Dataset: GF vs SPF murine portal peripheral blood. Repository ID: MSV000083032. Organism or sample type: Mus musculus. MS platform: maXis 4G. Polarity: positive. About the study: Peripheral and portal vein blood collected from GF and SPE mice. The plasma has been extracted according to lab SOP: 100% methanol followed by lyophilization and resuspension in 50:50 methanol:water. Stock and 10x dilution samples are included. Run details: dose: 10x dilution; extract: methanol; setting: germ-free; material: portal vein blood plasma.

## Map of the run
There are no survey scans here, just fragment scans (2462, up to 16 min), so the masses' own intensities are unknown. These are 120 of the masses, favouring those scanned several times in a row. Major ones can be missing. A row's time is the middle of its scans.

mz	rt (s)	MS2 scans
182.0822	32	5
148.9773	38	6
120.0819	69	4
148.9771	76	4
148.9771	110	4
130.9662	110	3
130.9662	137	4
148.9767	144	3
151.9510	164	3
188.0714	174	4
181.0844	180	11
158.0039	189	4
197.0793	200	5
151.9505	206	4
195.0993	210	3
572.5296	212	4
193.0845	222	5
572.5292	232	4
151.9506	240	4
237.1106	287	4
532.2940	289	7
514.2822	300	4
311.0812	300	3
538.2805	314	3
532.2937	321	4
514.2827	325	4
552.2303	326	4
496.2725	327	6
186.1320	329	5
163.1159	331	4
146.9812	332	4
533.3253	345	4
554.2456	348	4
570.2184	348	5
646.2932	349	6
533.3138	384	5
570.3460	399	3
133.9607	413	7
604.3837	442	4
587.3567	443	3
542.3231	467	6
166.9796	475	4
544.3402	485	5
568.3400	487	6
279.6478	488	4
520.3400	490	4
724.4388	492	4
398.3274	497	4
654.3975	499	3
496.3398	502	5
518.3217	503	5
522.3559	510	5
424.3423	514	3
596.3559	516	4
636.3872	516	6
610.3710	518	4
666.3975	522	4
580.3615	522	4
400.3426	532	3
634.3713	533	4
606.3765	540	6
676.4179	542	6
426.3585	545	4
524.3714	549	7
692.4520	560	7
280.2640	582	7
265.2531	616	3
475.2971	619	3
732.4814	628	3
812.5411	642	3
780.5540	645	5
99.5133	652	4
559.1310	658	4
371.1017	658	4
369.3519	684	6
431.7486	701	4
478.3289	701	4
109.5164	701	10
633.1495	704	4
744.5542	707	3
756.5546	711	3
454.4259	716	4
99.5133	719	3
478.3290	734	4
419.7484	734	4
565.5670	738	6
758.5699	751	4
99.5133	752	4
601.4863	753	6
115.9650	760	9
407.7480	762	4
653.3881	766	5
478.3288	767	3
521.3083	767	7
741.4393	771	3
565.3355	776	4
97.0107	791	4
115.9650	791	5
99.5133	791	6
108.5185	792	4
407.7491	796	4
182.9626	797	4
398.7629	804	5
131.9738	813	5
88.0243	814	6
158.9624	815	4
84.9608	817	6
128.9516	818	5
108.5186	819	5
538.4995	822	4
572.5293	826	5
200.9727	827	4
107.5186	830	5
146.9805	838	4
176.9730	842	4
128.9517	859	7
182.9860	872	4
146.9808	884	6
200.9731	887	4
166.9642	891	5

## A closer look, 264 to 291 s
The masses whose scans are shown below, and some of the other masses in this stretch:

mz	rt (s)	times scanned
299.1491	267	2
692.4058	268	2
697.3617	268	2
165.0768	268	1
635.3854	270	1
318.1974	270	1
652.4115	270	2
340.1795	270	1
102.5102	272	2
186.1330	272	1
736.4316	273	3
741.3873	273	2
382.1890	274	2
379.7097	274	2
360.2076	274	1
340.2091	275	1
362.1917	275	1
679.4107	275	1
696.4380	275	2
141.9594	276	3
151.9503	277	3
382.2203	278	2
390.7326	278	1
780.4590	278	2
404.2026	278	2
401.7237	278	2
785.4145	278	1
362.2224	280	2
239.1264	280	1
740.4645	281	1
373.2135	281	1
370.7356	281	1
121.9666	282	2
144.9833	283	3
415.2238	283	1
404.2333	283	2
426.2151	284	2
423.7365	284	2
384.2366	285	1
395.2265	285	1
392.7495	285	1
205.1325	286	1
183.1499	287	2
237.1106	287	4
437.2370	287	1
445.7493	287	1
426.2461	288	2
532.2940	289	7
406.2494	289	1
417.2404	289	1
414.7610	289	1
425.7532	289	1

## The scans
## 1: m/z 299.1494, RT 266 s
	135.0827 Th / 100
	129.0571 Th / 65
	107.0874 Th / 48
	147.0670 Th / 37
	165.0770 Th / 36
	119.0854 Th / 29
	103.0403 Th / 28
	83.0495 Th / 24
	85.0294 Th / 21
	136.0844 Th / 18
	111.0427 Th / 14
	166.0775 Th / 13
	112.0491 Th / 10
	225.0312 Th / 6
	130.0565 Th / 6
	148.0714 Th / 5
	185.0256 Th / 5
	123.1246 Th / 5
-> Mass differences fit C6H12O6 to 119.0854. Formula: undetermined. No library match.

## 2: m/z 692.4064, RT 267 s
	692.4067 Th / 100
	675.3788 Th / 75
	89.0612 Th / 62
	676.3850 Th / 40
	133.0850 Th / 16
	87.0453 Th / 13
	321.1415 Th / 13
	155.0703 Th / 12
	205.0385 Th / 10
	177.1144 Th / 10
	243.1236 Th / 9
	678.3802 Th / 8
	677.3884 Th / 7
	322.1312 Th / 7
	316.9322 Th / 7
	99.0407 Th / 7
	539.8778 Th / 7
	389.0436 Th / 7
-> C30H62NO16+; most likely C30H58O16 as [M+NH4]+. No structure assigned. A better scan would help confirm this.
Structure candidates for C30H58O16 [M+NH4]+, most likely first: OCCOCCOCCOCCOCCOCCOC1COC2C(OCCOCCOCCOCCOCCOCCO)COC12 (in silico): 0.07 | O=C(O)CCCCC(=O)OCCOCCOCCOCCOCCOCCOCCOCCOCCOCCOCCOCCO: 0.03 | O=C(CCCCC(=O)OCCOCCOCCOCCOCCOCCO)OCCOCCOCCOCCOCCOCCO (in silico): 0.03 | none of these: 0.87
Peak assignments: 87.0453: C4H7O2+ | 89.0612: C4H9O2+ | 155.0703: C8H11O3+ | 205.0385: C10H7NO4+• | 243.1236: C12H19O5+ | 322.1312: C16H20NO6+ | 675.3788: C30H59O16+ | 692.4067: C30H62NO16+ (precursor)

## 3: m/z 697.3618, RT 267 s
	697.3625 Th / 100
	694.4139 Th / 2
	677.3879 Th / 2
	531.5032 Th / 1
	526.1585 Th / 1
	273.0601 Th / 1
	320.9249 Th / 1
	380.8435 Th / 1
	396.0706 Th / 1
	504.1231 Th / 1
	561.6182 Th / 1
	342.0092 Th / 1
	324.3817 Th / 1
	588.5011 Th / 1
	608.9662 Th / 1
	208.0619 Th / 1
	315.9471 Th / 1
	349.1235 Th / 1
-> Appears at about the same time as scan 2, and the two masses fit one molecule, C30H58O16, as [M+NH4]+ there and [M+Na]+ here. So this ion is probably C30H58NaO16+.

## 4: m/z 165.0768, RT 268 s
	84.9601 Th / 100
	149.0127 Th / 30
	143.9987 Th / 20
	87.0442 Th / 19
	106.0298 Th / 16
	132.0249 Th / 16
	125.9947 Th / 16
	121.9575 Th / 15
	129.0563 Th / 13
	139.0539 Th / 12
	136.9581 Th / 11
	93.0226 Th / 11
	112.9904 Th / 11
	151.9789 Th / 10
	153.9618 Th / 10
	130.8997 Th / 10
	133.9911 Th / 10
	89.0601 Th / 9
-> Mass differences fit 2 H2O to 129.0563. Formula: undetermined. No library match.

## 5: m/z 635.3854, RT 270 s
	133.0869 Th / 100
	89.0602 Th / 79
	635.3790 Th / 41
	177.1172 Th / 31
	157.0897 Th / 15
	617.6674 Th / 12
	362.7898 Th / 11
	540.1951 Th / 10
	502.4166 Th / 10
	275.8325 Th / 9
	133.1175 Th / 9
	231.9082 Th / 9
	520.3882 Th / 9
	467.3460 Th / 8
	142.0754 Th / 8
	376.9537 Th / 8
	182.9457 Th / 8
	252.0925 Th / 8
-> Likely HO-PEG14-OH, OCCOCCOCCOCCOCCOCCOCCOCCOCCOCCOCCOCCOCCOCCO (C28H58O15, [M+H]+). Likely class: Organooxygen compounds.
Structure candidates for C28H58O15 [M+H]+, most likely first: HO-PEG14-OH, OCCOCCOCCOCCOCCOCCOCCOCCOCCOCCOCCOCCOCCOCCO: 0.83 | none of these: 0.17
Peak assignments: 89.0602: C4H9O2+ | 133.0869: C6H13O3+

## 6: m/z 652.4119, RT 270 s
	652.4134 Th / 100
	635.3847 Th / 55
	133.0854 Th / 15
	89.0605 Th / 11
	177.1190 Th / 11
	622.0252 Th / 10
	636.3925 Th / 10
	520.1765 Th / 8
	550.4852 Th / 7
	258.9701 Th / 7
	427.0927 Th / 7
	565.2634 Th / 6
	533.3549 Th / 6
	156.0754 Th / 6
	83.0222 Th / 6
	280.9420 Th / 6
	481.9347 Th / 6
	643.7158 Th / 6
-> Appears at about the same time as scan 5, and together they fit one molecule, C28H58O15, as [M+H]+ there and [M+NH4]+ here. The ion is then C28H62NO15+.

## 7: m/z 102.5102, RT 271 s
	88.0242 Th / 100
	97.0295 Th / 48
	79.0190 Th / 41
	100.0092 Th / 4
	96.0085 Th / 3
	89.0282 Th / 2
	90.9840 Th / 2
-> Formula: undetermined. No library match.

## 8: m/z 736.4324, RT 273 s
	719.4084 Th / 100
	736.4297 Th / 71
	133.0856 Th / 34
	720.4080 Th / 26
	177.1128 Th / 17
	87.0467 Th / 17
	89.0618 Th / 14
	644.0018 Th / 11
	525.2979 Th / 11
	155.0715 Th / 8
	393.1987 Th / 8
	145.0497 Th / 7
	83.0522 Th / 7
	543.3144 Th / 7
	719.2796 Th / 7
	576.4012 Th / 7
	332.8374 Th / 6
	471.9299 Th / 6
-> Mass differences fit NH3 to 719.4084. Formula: undetermined. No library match.

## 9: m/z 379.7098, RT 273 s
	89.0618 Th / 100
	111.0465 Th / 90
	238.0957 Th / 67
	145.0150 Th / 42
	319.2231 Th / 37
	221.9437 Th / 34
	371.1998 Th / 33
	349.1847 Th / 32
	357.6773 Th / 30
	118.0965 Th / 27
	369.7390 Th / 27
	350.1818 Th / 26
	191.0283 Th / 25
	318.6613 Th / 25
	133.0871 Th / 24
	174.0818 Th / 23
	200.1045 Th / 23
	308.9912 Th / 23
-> Formula: undetermined. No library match.

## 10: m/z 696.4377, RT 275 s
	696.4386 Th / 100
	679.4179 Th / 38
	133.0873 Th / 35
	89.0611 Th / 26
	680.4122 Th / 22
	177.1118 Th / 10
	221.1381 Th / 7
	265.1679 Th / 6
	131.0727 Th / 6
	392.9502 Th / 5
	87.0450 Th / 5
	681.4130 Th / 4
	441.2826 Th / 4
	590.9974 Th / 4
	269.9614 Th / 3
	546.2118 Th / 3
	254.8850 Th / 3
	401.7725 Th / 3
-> Composition C30H66NO16+; not identified further. Likely class: Organooxygen compounds.
Peak assignments: 87.0450: C4H7O2+ | 89.0611: C4H9O2+ | 133.0873: C6H13O3+ | 221.1381: C10H21O5+ | 265.1679: C15H23NO3+• | 679.4179: C30H63O16+ | 680.4122: C29H62NO16+ | 696.4386: C30H66NO16+ (precursor)

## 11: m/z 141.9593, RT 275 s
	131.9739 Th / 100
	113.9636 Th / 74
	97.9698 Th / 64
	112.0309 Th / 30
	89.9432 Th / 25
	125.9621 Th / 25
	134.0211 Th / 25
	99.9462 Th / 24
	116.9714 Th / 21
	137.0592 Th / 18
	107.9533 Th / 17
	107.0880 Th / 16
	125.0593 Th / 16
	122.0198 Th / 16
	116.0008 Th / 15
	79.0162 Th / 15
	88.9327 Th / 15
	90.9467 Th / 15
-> Likely inorganic or metal-containing ion. A better scan would help confirm this.

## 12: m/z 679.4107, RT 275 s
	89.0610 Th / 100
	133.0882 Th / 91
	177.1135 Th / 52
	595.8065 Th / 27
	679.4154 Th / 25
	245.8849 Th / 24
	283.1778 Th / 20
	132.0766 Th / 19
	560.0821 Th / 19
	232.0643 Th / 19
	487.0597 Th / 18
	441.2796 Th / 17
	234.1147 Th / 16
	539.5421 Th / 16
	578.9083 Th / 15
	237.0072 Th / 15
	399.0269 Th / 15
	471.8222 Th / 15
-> Likely HO-PEG15-OH, OCCOCCOCCOCCOCCOCCOCCOCCOCCOCCOCCOCCOCCOCCOCCO (C30H62O16, [M+H]+). Much of the strong signal is not assigned to this ion.

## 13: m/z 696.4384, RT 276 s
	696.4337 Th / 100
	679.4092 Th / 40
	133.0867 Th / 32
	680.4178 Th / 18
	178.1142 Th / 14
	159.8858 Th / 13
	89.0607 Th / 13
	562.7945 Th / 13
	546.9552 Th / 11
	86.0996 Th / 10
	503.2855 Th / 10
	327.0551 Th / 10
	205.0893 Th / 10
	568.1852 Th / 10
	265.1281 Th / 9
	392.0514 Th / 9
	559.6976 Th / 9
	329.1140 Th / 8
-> Appears at about the same time as scan 12, and together they fit one molecule, C30H62O16, as [M+H]+ there and [M+NH4]+ here. From this scan alone: Candidate ion formulas, none certain: C36H62N3O10+ 0.10. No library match.

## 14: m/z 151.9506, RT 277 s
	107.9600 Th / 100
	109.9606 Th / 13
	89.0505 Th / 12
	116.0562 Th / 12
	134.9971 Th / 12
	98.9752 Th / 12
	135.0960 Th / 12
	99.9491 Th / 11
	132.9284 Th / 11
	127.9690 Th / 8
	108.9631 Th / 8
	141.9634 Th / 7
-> Likely inorganic or metal-containing ion.

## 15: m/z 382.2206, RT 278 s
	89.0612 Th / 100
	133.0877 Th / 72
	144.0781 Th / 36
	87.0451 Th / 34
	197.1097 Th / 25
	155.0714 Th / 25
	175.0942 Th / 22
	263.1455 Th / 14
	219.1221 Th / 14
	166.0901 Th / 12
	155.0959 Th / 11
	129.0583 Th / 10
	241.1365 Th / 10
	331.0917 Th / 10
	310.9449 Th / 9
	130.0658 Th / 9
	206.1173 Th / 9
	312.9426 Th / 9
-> Formula: undetermined. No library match.

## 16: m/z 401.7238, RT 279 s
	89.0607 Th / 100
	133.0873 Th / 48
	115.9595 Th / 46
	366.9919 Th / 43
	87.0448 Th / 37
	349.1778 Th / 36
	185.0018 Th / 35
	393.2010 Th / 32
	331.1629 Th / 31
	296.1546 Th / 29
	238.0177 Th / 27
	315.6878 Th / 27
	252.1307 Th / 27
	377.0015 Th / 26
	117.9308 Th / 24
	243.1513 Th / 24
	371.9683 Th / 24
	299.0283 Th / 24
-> Formula: undetermined. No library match.

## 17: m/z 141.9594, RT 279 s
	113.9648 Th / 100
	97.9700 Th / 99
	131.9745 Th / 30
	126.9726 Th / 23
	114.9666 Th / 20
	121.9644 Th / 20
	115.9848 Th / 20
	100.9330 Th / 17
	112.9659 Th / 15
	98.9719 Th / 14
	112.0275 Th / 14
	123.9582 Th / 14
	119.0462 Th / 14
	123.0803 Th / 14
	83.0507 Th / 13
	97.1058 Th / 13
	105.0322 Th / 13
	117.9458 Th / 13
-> Ion formula probably C4NO3S+. Much of the strong signal is not assigned to this ion.

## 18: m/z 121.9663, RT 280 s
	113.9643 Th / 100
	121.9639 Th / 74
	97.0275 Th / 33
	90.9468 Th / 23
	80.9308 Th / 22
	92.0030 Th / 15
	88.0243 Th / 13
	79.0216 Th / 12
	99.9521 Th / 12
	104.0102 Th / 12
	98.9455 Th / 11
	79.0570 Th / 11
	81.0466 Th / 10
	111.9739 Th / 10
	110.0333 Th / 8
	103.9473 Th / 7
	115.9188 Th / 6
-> Likely inorganic or metal-containing ion. A better scan would help confirm this.

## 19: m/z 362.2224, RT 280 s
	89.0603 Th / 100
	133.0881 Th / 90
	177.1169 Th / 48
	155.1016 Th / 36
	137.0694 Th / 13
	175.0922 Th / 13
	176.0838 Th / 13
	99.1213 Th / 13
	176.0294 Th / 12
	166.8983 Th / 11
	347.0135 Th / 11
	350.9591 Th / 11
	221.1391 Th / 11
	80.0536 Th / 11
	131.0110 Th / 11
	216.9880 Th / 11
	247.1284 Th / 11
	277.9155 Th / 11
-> Formula: undetermined. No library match.

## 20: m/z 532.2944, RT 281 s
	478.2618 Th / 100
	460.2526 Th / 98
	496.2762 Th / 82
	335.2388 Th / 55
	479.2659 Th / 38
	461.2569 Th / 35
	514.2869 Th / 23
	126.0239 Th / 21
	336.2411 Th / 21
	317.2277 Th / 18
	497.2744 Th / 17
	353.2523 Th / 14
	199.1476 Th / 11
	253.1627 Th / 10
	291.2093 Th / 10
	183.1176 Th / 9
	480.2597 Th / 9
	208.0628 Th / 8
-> C26H46NO8S+; most likely C26H45NO8S as [M+H]+. No structure assigned. Likely class: Steroids and steroid derivatives.
Peak assignments: 183.1176: C14H15+ | 208.0628: C10H10NO4+ | 253.1627: C15H25OS+ | 317.2277: C24H29+ | 335.2388: C24H31O+ | 353.2523: C21H37O2S+ | 460.2526: C26H38NO4S+ | 496.2762: C26H42NO6S+ | 514.2869: C26H44NO7S+

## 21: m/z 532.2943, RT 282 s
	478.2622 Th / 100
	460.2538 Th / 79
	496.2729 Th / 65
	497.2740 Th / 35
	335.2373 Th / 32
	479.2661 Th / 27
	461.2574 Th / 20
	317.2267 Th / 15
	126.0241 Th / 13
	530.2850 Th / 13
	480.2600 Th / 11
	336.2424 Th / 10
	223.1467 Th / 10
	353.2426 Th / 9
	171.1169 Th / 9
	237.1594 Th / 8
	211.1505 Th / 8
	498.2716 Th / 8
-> C26H46NO8S+; most likely C26H45NO8S as [M+H]+. No structure assigned. Likely class: Steroids and steroid derivatives.
Peak assignments: 171.1169: C13H15+ | 317.2267: C24H29+ | 335.2373: C24H31O+ | 460.2538: C26H38NO4S+ | 496.2729: C26H42NO6S+

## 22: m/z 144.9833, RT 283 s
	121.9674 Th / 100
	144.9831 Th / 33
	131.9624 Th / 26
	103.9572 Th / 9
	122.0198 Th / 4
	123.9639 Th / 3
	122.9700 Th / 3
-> Likely chromium adduct ion: CrC2H7NO3+. A better scan would help confirm this.

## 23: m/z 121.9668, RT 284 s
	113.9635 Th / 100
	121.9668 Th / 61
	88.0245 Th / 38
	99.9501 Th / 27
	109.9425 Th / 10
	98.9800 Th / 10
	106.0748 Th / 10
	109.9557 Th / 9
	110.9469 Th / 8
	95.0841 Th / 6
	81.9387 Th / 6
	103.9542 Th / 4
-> Likely inorganic or metal-containing ion.

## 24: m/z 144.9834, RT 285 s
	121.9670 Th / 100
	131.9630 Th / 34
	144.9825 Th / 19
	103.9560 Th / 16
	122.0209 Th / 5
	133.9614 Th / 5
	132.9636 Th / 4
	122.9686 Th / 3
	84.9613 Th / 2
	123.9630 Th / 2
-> Likely chromium adduct ion: CrC2H7NO3+. A better scan would help confirm this.

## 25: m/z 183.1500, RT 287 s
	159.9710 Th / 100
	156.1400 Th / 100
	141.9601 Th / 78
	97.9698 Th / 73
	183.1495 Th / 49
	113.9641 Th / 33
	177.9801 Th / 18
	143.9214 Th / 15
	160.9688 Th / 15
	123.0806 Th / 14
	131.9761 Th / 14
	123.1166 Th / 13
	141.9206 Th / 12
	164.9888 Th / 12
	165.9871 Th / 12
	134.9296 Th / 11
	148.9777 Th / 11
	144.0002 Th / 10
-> Composition C10H19N2O+; not identified further. A better scan would help confirm this. Much of the strong signal is not assigned to this ion.

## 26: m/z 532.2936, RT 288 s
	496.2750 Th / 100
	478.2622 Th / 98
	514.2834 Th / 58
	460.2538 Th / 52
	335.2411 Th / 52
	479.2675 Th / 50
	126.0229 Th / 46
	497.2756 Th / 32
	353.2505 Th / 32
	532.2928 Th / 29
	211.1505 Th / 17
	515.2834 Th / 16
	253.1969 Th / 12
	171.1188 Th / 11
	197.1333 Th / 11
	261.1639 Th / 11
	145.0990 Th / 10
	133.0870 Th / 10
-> C26H46NO8S+; most likely C26H45NO8S as [M+H]+. No structure assigned. Likely class: Steroids and steroid derivatives.
Peak assignments: 126.0229: C2H8NO3S+ | 133.0870: C6H13O3+ | 197.1333: C15H17+ | 253.1969: C19H25+ | 261.1639: C20H21+ | 335.2411: C21H35OS+ | 460.2538: C26H38NO4S+ | 479.2675: C23H43O8S+ | 496.2750: C26H42NO6S+ | 514.2834: C26H44NO7S+ | 532.2928: C26H46NO8S+ (precursor)

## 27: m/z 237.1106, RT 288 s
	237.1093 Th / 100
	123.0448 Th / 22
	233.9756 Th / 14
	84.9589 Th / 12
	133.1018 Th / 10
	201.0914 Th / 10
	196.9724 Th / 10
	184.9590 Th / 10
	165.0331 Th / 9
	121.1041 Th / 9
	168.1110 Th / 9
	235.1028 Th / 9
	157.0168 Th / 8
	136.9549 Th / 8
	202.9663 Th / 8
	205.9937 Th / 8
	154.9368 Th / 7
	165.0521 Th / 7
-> Mass differences fit 2 H2O to 201.0914. Formula: undetermined. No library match.

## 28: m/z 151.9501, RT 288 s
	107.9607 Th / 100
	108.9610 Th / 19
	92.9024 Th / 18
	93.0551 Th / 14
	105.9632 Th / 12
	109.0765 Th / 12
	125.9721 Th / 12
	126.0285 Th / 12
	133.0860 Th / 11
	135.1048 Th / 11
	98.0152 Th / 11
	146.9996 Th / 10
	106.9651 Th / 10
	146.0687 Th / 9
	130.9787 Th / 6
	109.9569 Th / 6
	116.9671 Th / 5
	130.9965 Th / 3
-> Likely inorganic or metal-containing ion. A better scan would help confirm this.

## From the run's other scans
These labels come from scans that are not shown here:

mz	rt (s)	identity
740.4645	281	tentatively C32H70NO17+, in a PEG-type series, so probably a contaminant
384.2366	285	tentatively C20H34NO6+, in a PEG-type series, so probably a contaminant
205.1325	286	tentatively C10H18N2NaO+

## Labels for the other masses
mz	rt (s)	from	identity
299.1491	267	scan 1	unknown
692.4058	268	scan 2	probably C30H58O16 [M+NH4]+, in a PEG-type series, so probably a contaminant
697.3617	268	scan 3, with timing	probably [M+Na]+ of the molecule that gives 692.4058 (C30H58O16), in a PEG-type series, so probably a contaminant
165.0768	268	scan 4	unknown
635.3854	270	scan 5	likely HO-PEG14-OH, C28H58O15 [M+H]+, usually a lab contaminant
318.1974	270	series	probably an ethoxylated polymer, in a series with steps of C2H4O
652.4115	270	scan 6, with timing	probably [M+NH4]+ of the molecule that gives 635.3854 (likely HO-PEG14-OH), usually a lab contaminant
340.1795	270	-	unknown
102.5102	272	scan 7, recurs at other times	unknown (perhaps background, or a peak's tail)
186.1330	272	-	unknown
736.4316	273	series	probably an ethoxylated polymer, in a series with steps of C2H4O
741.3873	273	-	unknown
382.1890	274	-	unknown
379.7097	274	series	probably an ethoxylated polymer, in a series with steps of C2H4O
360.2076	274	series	probably an ethoxylated polymer, in a series with steps of C2H4O
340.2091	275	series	probably an ethoxylated polymer, in a series with steps of C2H4O
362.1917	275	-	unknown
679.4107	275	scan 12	likely HO-PEG15-OH, C30H62O16 [M+H]+ (the spectrum may be mixed), usually a lab contaminant
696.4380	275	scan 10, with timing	probably [M+NH4]+ of the molecule that gives 679.4107 (likely HO-PEG15-OH), usually a lab contaminant
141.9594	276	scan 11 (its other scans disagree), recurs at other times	probably an inorganic or metal-containing ion (perhaps background, or a peak's tail)
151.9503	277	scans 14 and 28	probably an inorganic or metal-containing ion
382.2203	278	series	probably an ethoxylated polymer, in a series with steps of C2H4O
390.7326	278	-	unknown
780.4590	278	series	probably an ethoxylated polymer, in a series with steps of C2H4O
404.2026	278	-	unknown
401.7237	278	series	probably an ethoxylated polymer, in a series with steps of C2H4O
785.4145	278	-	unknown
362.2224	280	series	probably an ethoxylated polymer, in a series with steps of C2H4O
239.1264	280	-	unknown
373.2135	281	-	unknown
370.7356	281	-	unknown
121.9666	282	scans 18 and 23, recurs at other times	probably an inorganic or metal-containing ion (perhaps background, or a peak's tail)
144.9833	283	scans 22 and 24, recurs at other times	probably a chromium adduct ion (perhaps background, or a peak's tail)
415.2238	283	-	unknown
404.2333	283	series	probably an ethoxylated polymer, in a series with steps of C2H4O
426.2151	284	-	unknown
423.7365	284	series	probably an ethoxylated polymer, in a series with steps of C2H4O
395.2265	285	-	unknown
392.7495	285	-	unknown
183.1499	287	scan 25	probably C10H19N2O+ (the spectrum may be mixed)
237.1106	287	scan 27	unknown
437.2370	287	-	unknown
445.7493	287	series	probably an ethoxylated polymer, in a series with steps of C2H4O
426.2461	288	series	probably an ethoxylated polymer, in a series with steps of C2H4O
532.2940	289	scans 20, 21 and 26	probably C26H45NO8S [M+H]+
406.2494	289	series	probably an ethoxylated polymer, in a series with steps of C2H4O
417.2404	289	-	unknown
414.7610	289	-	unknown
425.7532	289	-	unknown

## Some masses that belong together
- At 268 s, 2 masses probably come from one molecule, C30H58O16, in a PEG-type series, so probably a contaminant: 692.4058 [M+NH4]+ and 697.3617 [M+Na]+.
- At 270 s, 2 masses probably come from one molecule, likely HO-PEG14-OH (C28H58O15), usually a lab contaminant: 635.3854 [M+H]+ and 652.4115 [M+NH4]+.
- At 275 s, 2 masses probably come from one molecule, likely HO-PEG15-OH (C30H62O16), usually a lab contaminant: 679.4107 [M+H]+ and 696.4380 [M+NH4]+.